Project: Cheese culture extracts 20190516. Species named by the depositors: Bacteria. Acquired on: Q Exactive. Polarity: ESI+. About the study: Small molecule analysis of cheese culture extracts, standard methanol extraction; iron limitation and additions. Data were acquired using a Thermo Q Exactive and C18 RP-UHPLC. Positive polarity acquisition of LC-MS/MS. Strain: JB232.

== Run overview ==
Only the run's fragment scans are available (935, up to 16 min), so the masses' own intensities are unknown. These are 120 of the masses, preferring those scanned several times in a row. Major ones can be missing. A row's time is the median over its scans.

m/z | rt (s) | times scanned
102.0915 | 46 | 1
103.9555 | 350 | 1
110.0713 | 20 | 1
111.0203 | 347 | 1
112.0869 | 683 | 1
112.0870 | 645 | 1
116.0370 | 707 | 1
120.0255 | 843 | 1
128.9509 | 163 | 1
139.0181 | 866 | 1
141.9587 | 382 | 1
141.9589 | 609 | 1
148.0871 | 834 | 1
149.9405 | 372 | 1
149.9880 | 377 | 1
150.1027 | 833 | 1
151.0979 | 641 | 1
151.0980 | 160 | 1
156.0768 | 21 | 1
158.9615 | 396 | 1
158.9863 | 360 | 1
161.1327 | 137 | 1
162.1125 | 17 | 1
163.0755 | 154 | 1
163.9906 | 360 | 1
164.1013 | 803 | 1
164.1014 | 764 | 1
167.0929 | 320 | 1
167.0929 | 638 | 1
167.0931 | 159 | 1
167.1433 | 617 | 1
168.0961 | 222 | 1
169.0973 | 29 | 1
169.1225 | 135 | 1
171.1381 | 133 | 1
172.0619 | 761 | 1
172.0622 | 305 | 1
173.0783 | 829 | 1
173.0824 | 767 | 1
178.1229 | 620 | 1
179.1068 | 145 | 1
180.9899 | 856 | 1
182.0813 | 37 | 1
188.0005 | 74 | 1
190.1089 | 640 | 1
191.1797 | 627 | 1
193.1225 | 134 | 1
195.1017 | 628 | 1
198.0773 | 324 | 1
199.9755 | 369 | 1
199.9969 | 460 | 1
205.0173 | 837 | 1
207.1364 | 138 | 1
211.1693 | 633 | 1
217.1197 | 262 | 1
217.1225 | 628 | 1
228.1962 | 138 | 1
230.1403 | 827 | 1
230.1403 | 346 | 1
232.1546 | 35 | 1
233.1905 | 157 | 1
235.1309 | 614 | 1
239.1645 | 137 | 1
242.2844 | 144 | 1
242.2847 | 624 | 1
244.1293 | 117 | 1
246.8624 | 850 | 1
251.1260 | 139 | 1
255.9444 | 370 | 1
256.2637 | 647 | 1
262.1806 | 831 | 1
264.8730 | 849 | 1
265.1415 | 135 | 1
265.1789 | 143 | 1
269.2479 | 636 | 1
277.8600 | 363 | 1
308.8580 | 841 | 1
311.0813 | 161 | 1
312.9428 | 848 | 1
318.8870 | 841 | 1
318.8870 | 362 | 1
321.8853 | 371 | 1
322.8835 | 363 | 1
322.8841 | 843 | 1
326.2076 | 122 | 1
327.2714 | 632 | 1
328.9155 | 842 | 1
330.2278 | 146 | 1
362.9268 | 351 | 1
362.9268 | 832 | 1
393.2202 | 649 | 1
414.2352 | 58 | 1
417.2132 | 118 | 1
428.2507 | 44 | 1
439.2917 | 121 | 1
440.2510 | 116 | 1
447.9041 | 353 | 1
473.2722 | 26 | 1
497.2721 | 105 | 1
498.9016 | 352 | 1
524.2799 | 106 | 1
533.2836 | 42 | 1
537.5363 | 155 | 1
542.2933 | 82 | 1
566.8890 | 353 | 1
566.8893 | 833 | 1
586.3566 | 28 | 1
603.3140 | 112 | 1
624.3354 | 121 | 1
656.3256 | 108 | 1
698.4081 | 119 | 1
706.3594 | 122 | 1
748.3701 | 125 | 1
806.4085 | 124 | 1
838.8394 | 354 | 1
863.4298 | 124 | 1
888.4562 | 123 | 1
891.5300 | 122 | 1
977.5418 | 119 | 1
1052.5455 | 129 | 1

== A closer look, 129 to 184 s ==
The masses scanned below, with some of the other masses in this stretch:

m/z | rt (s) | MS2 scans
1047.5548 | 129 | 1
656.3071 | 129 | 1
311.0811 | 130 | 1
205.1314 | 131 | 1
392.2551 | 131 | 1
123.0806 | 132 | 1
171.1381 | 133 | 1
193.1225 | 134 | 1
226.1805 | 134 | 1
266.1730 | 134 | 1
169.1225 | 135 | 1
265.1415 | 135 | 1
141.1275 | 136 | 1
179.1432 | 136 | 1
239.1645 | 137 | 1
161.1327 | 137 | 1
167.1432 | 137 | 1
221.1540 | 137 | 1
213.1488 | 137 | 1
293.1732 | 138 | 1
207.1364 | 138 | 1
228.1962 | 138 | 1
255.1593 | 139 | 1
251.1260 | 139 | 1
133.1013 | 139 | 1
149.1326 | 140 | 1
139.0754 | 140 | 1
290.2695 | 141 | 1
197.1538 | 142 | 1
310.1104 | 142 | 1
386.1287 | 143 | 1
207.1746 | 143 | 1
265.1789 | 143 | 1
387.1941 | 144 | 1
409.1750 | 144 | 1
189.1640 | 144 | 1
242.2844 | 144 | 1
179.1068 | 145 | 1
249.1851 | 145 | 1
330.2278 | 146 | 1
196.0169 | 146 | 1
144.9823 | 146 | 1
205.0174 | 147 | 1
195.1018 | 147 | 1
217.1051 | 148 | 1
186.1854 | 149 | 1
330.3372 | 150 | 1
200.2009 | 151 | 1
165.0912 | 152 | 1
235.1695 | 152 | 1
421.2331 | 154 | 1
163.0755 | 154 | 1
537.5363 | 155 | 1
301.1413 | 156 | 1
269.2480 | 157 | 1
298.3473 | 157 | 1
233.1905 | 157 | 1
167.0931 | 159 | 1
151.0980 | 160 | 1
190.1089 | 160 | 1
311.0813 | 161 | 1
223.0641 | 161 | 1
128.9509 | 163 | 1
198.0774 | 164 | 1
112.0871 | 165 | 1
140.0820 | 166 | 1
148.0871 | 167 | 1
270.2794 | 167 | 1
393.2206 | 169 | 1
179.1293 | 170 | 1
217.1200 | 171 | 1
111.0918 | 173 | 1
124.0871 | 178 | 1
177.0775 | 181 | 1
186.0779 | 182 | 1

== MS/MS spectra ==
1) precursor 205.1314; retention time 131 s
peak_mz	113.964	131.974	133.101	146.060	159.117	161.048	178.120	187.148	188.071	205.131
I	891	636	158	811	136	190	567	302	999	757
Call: Tentative composition C10H18N2NaO+. This spectrum alone may not be enough to confirm it. Much of the strong signal is not assigned to this ion.

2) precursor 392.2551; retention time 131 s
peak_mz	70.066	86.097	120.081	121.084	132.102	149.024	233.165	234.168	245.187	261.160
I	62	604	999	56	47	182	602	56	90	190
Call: Likely formula C21H33N3O4 ([M+H]+, ion C21H34N3O4+). Confidence 0.97.
Peak assignments: 70.066 = C4H8N+ | 86.097 = C5H12N+ | 120.081 = C8H10N+ | 132.102 = C6H14NO2+ | 149.024 = C8H5O3+ | 233.165 = C14H21N2O+ | 245.187 = C12H25N2O3+ | 261.160 = C15H21N2O2+
Ranked candidates for C21H33N3O4 [M+H]+: Ile-Phe-Ile, CCC(C)C(N)C(=O)NC(Cc1ccccc1)C(=O)NC(C(=O)O)C(C)CC: 9% | Leu-Phe-Ile, CCC(C)C(NC(=O)C(Cc1ccccc1)NC(=O)C(N)CC(C)C)C(=O)O: 7% | Leu-Phe-Leu, CC(C)CC(N)C(=O)NC(Cc1ccccc1)C(=O)NC(CC(C)C)C(=O)O: 5% | Ile-Phe-Leu, CCC(C)C(N)C(=O)NC(Cc1ccccc1)C(=O)NC(CC(C)C)C(=O)O: 3% | not listed: 76%

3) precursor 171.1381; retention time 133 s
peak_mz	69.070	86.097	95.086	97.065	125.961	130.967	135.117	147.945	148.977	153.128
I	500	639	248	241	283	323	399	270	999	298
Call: Precursor loses H2O to 153.128, 2 H2O to 135.117. Fragments with one fitting formula: 153.128 C10H17O+, 97.065 C6H9O+, 95.086 C7H11+, 69.070 C5H9+.

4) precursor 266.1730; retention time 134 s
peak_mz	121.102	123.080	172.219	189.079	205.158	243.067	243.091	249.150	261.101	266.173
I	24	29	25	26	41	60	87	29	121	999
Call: Fragments with one fitting formula: 123.080 C8H11O+.

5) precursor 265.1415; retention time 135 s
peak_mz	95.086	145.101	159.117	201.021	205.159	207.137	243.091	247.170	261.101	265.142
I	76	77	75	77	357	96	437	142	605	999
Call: Fragments with one fitting formula: 145.101 C11H13+, 95.086 C7H11+.

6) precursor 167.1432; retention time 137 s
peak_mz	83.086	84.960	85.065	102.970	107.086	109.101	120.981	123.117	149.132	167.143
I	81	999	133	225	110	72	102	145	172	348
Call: Composition C11H19O+; not identified further. Much of the strong signal is not assigned to this ion.

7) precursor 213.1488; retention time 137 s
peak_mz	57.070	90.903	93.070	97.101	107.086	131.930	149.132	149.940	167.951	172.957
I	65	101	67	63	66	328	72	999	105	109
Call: Composition C12H21O3+; not identified further. Much of the strong signal is not assigned to this ion.

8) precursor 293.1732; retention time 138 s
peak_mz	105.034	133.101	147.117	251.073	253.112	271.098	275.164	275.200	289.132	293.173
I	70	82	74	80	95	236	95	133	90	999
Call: Precursor loses H2O to 275.164. Fragments with one fitting formula: 147.117 C11H15+, 133.101 C10H13+.

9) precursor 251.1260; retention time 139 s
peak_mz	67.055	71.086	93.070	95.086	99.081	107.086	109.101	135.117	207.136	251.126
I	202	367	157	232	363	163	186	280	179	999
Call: Tentative composition C12H20NaO4+. This spectrum alone may not be enough to confirm it. Confidence 0.52.
Peak assignments: 67.055 = C5H7+ | 71.086 = C5H11+ | 93.070 = C7H9+ | 95.086 = C7H11+ | 99.081 = C6H11O+ | 107.086 = C8H11+ | 109.101 = C8H13+ | 135.117 = C10H15+ | 207.136 = C11H20NaO2+ (CO2 lost) | 251.126 = precursor

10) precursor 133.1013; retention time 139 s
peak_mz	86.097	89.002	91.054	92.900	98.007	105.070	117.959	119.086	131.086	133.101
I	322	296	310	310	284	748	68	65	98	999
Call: Precursor loses C2H4 to 105.070, C3H6 to 91.054. Fragments with one fitting formula: 131.086 C10H11+, 119.086 C9H11+, 105.070 C8H9+, 91.054 C7H7+. Possible markers: 91.054 (benzyl or tropylium).

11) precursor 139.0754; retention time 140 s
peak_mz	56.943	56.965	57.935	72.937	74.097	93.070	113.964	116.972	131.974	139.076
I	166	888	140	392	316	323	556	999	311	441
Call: Tentative composition C8H11O2+. This scan alone may not settle the call. Much of the strong signal is not assigned to this ion.

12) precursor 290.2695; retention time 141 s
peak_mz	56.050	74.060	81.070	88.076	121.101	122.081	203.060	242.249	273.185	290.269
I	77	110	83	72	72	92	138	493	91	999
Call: Likely formula C16H35NO3 ([M+H]+, ion C16H36NO3+). Confidence 0.76.
Peak assignments: 56.050 = C3H6N+ | 74.060 = C3H8NO+ | 81.070 = C6H9+ | 88.076 = C4H10NO+ | 121.101 = C9H13+ | 122.081 = C4H12NO3+ | 242.249 = C15H32NO+ (CH4O2 lost) | 290.269 = precursor

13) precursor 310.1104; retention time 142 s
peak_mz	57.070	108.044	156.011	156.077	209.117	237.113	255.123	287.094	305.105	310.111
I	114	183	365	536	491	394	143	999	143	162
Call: Fragments with one fitting formula: 108.044 C6H6NO+, 57.070 C4H9+.

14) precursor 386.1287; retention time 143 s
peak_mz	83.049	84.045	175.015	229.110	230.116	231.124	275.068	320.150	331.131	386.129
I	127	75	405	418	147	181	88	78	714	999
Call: Fragments with one fitting formula: 84.045 C4H6NO+, 83.049 C5H7O+.

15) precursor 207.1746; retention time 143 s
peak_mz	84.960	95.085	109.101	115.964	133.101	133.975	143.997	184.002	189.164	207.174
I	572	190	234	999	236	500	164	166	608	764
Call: Likely formula C14H22O ([M+H]+, ion C14H23O+).

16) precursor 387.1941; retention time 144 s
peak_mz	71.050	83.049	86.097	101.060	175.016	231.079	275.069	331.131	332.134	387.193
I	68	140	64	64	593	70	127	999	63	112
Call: Tentative composition C21H27N2O5+.

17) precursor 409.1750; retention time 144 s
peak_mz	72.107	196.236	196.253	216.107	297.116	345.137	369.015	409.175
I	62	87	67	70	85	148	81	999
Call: Tentative composition C21H26N2NaO5+. Another ion of the same compound would help confirm this.

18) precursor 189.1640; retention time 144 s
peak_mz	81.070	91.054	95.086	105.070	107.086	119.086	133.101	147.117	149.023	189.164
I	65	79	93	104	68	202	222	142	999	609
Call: Elutes with scan 15, and the two masses fit one molecule, C14H22O, as [M+H]+ there and [M+H-H2O]+ here. So this ion is probably C14H21+.

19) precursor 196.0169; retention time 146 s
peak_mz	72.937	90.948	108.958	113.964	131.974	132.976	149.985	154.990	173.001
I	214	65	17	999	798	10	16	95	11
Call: Reads as inorganic or metal-containing ion. Confidence 0.80.

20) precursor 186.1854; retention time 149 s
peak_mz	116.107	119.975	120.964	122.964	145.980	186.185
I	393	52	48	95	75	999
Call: Likely formula C11H23NO ([M+H]+, ion C11H24NO+). Confidence 0.90.
Peak assignments: 116.107 = C6H14NO+ (C5H10 lost) | 186.185 = precursor

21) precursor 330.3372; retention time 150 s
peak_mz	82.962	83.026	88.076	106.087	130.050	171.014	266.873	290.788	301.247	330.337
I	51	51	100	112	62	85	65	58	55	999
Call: Composition C20H44NO2+; not identified further.

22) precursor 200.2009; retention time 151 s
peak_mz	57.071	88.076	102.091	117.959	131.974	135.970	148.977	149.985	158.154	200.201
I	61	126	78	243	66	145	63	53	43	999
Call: Tentative composition C12H26NO+. This spectrum alone may not be enough to confirm it.

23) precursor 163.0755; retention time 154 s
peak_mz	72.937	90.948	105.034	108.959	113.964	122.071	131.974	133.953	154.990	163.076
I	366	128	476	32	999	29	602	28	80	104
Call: Composition C10H11O2+; not identified further. Much of the strong signal is not assigned to this ion.

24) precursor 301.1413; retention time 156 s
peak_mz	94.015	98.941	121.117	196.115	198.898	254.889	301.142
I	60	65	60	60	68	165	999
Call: Composition C16H22NaO4+; not identified further. Another ion of the same compound would help confirm this.

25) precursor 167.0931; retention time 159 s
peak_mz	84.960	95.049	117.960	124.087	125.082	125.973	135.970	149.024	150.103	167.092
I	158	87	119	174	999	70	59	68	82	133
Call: Tentative composition C7H11N4O+. Confidence 0.62.
Peak assignments: 124.087 = C6H10N3+ (HNCO lost) | 125.082 = C5H9N4+ (C2H2O lost) | 167.092 = precursor
Ranked candidates for C7H10N4O [M+H]+: CC(=O)Nc1nc(C)nc(C)n1 (in silico): 9% | CC(=O)Nc1nnc(C)c(C)n1 (in silico): 5% | not listed: 86%

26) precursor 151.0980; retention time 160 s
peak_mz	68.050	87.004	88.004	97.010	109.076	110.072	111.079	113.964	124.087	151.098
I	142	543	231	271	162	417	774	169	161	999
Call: Composition C7H11N4+; not identified further. This scan alone may not settle the call. Confidence 0.98.
Peak assignments: 68.050 = C4H6N+ (C3H5N3 lost) | 109.076 = C6H9N2+ (CH2N2 lost) | 110.072 = C5H8N3+ (C2H3N lost) | 124.087 = C6H10N3+ (HCN lost) | 151.098 = precursor

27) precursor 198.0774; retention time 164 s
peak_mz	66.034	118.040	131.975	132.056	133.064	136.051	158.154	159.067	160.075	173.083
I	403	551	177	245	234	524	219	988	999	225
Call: Candidate ion formulas, none certain: C10H8N5+, score 0.68. If C10H8N5+: assigned ions: 159.067 C8H7N4+, 132.056 C7H6N3+, 118.040 C6H4N3+, 66.034 C4H4N+.

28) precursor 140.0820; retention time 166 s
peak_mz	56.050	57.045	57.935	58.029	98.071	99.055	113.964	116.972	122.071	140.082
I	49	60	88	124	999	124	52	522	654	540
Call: Likely formula C6H9N3O ([M+H]+, ion C6H10N3O+). Confidence 0.85.
Peak assignments: 56.050 = C3H6N+ (C3H4N2O lost) | 57.045 = C2H5N2+ (C4H5NO lost) | 58.029 = C2H4NO+ (C4H6N2 lost) | 98.071 = C4H8N3+ (C2H2O lost) | 99.055 = C4H7N2O+ (C2H3N lost) | 122.071 = C6H8N3+ (H2O lost) | 140.082 = precursor

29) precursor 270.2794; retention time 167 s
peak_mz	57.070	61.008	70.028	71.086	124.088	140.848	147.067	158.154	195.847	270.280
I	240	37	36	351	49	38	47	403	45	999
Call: Likely formula C17H35NO ([M+H]+, ion C17H36NO+). Confidence 0.95.
Peak assignments: 57.070 = C4H9+ | 71.086 = C5H11+ | 158.154 = C9H20NO+ | 270.280 = precursor
Ranked candidates for C17H35NO [M+H]+: N,N-bis(2-ethylhexyl)formamide, CCCCC(CC)CN(C=O)CC(CC)CCCC: 17% | N,N-dioctylformamide, CCCCCCCCN(C=O)CCCCCCCC: 6% | N-octylnonanamide, CCCCCCCCNC(=O)CCCCCCCC: 4% | not listed: 73%

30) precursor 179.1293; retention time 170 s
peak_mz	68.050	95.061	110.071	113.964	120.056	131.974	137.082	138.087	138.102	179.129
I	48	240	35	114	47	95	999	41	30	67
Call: Composition C9H15N4+; not identified further. Confidence 1.00.
Peak assignments: 68.050 = C4H6N+ | 95.061 = C5H7N2+ (C4H8N2 lost) | 120.056 = C6H6N3+ (C3H9N lost) | 137.082 = C6H9N4+ (C3H6 lost) | 179.129 = precursor

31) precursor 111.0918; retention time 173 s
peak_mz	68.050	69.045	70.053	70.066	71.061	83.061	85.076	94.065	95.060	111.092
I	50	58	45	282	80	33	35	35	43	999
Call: Composition C6H11N2+; not identified further. Confidence 1.00.
Peak assignments: 68.050 = C4H6N+ (C2H5N lost) | 69.045 = C3H5N2+ (C3H6 lost) | 70.066 = C4H8N+ (C2H3N lost) | 71.061 = C3H7N2+ (C3H4 lost) | 83.061 = C4H7N2+ (C2H4 lost) | 85.076 = C4H9N2+ (C2H2 lost) | 94.065 = C6H8N+ (NH3 lost) | 95.060 = C5H7N2+ (CH4 lost) | 111.092 = precursor

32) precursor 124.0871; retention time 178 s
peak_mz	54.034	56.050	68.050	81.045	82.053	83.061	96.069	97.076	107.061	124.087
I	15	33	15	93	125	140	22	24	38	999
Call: Composition C6H10N3+; not identified further. Confidence 1.00.
Peak assignments: 54.034 = C3H4N+ (C3H6N2 lost) | 56.050 = C3H6N+ (C3H4N2 lost) | 68.050 = C4H6N+ (C2H4N2 lost) | 81.045 = C4H5N2+ (C2H5N lost) | 83.061 = C4H7N2+ (C2H3N lost) | 97.076 = C5H9N2+ (HCN lost) | 107.061 = C6H7N2+ (NH3 lost) | 124.087 = precursor

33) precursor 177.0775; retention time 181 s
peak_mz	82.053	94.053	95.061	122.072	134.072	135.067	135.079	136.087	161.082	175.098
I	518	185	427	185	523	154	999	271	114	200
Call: Tentative composition C8H9N4O+. Confidence 0.85.
Peak assignments: 94.053 = C5H6N2+• | 95.061 = C5H7N2+ (C3H2N2O lost) | 122.072 = C6H8N3+ (C2HNO lost) | 134.072 = C7H8N3+ (HNCO lost) | 135.067 = C6H7N4+ (C2H2O lost) | 135.079 = C7H9N3+•

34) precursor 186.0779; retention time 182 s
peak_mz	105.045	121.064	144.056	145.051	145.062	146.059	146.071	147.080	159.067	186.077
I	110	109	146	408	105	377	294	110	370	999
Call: Composition C9H8N5+; not identified further. Confidence 0.96.
Peak assignments: 105.045 = C6H5N2+ (C3H3N3 lost) | 144.056 = C8H6N3+ (CH2N2 lost) | 145.051 = C7H5N4+ (C2H3N lost) | 146.059 = C7H6N4+• | 146.071 = C8H8N3+ (CN2 lost) | 159.067 = C8H7N4+ (HCN lost) | 186.077 = precursor

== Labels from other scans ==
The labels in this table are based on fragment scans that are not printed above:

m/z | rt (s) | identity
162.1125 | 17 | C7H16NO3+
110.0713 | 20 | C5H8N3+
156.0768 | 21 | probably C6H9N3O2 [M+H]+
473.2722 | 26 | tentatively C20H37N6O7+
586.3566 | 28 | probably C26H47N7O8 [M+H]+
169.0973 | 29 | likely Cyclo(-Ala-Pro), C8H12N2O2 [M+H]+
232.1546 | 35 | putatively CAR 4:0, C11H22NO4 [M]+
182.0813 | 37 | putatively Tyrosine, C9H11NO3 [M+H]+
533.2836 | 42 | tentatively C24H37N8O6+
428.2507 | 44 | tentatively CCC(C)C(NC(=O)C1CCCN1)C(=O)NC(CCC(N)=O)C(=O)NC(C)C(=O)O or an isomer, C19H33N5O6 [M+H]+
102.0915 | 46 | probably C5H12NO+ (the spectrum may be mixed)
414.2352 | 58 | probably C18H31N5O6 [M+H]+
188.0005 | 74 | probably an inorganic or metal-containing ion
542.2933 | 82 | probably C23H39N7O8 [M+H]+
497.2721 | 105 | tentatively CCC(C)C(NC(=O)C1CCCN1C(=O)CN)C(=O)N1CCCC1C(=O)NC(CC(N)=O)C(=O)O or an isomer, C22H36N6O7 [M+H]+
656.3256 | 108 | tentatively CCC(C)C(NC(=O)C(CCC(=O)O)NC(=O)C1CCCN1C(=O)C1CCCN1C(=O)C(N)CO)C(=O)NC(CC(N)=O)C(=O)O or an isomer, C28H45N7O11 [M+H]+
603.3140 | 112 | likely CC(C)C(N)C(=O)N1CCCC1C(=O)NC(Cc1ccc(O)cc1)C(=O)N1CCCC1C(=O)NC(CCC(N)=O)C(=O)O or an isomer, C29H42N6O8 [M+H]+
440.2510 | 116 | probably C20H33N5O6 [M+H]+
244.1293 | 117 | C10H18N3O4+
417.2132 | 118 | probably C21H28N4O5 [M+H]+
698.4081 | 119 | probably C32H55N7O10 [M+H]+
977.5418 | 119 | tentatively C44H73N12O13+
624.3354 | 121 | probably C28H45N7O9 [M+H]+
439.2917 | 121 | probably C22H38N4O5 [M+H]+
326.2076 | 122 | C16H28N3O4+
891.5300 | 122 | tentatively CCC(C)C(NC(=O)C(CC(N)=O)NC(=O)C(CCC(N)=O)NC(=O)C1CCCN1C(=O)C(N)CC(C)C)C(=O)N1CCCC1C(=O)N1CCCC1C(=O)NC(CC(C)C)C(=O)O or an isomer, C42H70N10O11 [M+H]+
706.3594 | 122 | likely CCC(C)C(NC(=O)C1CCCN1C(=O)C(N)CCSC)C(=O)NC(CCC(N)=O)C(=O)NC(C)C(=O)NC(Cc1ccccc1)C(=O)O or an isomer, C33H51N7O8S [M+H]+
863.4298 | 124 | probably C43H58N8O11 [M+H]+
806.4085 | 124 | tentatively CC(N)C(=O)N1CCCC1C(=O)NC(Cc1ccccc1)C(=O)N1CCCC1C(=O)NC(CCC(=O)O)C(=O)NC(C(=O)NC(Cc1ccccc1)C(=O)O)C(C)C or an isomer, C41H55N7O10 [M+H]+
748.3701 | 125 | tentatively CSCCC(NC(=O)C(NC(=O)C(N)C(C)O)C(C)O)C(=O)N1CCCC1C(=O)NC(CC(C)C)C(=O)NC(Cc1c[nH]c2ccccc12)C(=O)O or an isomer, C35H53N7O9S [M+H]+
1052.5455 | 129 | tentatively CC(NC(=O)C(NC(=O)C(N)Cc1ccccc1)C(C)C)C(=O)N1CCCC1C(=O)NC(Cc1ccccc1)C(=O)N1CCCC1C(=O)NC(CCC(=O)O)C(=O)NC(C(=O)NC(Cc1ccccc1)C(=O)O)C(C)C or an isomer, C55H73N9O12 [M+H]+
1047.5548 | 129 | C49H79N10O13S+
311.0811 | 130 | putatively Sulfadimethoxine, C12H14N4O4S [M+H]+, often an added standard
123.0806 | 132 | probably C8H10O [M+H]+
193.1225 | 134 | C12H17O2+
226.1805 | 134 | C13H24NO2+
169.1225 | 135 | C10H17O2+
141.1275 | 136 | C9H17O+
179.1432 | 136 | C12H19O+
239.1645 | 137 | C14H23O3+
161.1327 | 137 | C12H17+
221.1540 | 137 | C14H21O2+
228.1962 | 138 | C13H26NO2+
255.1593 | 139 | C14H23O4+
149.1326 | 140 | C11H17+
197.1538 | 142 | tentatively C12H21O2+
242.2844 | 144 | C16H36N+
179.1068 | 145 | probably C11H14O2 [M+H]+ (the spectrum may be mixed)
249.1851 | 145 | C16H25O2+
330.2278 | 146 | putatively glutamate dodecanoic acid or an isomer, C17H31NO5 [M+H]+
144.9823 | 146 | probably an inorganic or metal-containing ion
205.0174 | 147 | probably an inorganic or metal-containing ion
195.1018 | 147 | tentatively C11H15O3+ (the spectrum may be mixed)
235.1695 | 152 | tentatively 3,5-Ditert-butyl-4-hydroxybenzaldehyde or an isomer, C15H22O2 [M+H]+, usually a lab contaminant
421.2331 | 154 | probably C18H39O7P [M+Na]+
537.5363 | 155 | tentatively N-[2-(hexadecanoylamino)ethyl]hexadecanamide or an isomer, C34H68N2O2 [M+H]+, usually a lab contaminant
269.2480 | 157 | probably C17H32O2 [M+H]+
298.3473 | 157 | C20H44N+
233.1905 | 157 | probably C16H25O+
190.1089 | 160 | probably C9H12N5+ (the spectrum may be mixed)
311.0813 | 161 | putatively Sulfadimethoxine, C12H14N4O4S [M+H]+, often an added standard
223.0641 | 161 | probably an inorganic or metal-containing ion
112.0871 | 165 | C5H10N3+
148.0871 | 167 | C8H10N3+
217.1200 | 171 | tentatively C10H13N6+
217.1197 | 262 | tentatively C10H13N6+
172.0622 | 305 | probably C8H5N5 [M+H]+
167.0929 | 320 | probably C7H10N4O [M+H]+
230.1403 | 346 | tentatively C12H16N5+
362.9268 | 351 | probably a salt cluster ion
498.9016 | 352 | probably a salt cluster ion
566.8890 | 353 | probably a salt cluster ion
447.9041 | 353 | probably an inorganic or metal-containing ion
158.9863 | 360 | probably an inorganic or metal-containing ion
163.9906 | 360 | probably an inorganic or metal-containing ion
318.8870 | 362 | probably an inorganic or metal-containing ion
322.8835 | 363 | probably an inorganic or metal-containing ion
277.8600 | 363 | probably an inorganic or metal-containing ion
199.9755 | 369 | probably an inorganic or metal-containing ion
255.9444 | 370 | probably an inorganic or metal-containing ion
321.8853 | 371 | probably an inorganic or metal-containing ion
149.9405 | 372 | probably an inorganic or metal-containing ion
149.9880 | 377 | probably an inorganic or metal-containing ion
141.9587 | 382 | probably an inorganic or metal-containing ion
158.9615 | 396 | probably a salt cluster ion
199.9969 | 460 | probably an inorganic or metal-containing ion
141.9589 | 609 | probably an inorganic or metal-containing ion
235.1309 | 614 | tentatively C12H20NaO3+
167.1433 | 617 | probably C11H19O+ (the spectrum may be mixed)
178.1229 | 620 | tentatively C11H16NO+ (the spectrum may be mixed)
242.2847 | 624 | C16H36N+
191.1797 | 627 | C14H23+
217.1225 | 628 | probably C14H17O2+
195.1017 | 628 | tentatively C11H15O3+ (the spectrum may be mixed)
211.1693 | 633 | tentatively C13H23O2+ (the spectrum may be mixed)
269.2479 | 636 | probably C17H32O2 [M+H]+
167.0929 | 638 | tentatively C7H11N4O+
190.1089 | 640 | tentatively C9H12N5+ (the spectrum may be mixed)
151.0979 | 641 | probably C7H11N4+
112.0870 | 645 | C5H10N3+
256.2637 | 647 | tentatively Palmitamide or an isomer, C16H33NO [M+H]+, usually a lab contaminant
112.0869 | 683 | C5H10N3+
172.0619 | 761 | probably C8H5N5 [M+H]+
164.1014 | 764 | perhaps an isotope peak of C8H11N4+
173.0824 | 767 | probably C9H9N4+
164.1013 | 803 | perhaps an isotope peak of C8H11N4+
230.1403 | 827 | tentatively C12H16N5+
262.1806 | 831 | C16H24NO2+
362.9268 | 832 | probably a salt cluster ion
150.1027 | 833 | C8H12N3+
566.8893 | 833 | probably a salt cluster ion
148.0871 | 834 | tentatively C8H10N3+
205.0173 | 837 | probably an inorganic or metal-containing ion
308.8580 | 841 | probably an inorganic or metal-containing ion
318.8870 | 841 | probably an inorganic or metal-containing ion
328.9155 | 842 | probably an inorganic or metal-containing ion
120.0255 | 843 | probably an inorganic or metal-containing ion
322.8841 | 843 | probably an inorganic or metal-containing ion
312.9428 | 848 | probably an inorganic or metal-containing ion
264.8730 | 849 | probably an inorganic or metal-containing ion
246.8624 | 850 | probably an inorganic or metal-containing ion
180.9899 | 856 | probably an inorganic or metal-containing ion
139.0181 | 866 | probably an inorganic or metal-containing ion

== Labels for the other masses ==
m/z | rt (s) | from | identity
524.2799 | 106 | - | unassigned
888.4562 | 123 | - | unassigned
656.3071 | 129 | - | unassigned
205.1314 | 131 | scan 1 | tentatively C10H18N2NaO+ (the spectrum may be mixed)
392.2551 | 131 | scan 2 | probably C21H33N3O4 [M+H]+
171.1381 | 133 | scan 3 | unassigned
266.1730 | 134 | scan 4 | unassigned
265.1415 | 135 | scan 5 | unassigned
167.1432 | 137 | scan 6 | probably C11H19O+ (the spectrum may be mixed)
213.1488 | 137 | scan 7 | probably C12H21O3+ (the spectrum may be mixed)
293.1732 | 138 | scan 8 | unassigned
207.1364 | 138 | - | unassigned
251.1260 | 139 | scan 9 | tentatively C12H20NaO4+
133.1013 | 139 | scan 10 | unassigned
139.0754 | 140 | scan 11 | tentatively C8H11O2+ (the spectrum may be mixed)
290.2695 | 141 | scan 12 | probably C16H35NO3 [M+H]+
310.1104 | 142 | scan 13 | unassigned
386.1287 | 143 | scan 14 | unassigned
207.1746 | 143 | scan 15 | probably C14H22O [M+H]+
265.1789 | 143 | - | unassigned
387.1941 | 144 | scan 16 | tentatively C21H27N2O5+
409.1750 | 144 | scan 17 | tentatively C21H26N2NaO5+
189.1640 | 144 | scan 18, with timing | probably [M+H-H2O]+ of the molecule that gives 207.1746 (C14H22O)
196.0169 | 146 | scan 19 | probably an inorganic or metal-containing ion
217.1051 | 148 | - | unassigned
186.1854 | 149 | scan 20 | probably C11H23NO [M+H]+
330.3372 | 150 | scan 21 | probably C20H44NO2+
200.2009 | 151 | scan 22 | tentatively C12H26NO+
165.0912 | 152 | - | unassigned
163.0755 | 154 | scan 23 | probably C10H11O2+ (the spectrum may be mixed)
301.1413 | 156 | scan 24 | probably C16H22NaO4+
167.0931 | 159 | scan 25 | tentatively C7H11N4O+
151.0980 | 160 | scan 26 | probably C7H11N4+
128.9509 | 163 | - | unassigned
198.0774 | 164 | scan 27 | unassigned
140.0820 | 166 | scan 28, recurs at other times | probably C6H9N3O [M+H]+ (perhaps background, or a peak's tail)
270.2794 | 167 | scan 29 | probably C17H35NO [M+H]+
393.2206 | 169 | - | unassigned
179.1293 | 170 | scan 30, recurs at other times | C9H15N4+ (perhaps background, or a peak's tail)
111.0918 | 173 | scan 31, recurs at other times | C6H11N2+ (perhaps background, or a peak's tail)
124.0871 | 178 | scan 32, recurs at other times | C6H10N3+ (perhaps background, or a peak's tail)
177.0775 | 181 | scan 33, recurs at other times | tentatively C8H9N4O+ (perhaps background, or a peak's tail)
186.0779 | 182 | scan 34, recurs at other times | C9H8N5+ (perhaps background, or a peak's tail)
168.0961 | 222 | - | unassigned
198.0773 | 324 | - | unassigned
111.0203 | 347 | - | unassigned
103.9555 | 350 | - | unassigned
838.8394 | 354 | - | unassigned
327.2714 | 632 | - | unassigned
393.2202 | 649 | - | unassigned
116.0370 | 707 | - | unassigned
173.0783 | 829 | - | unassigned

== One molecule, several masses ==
- At 143 s, 2 masses probably come from one molecule, C14H22O: 207.1746 [M+H]+ and 189.1640 [M+H-H2O]+.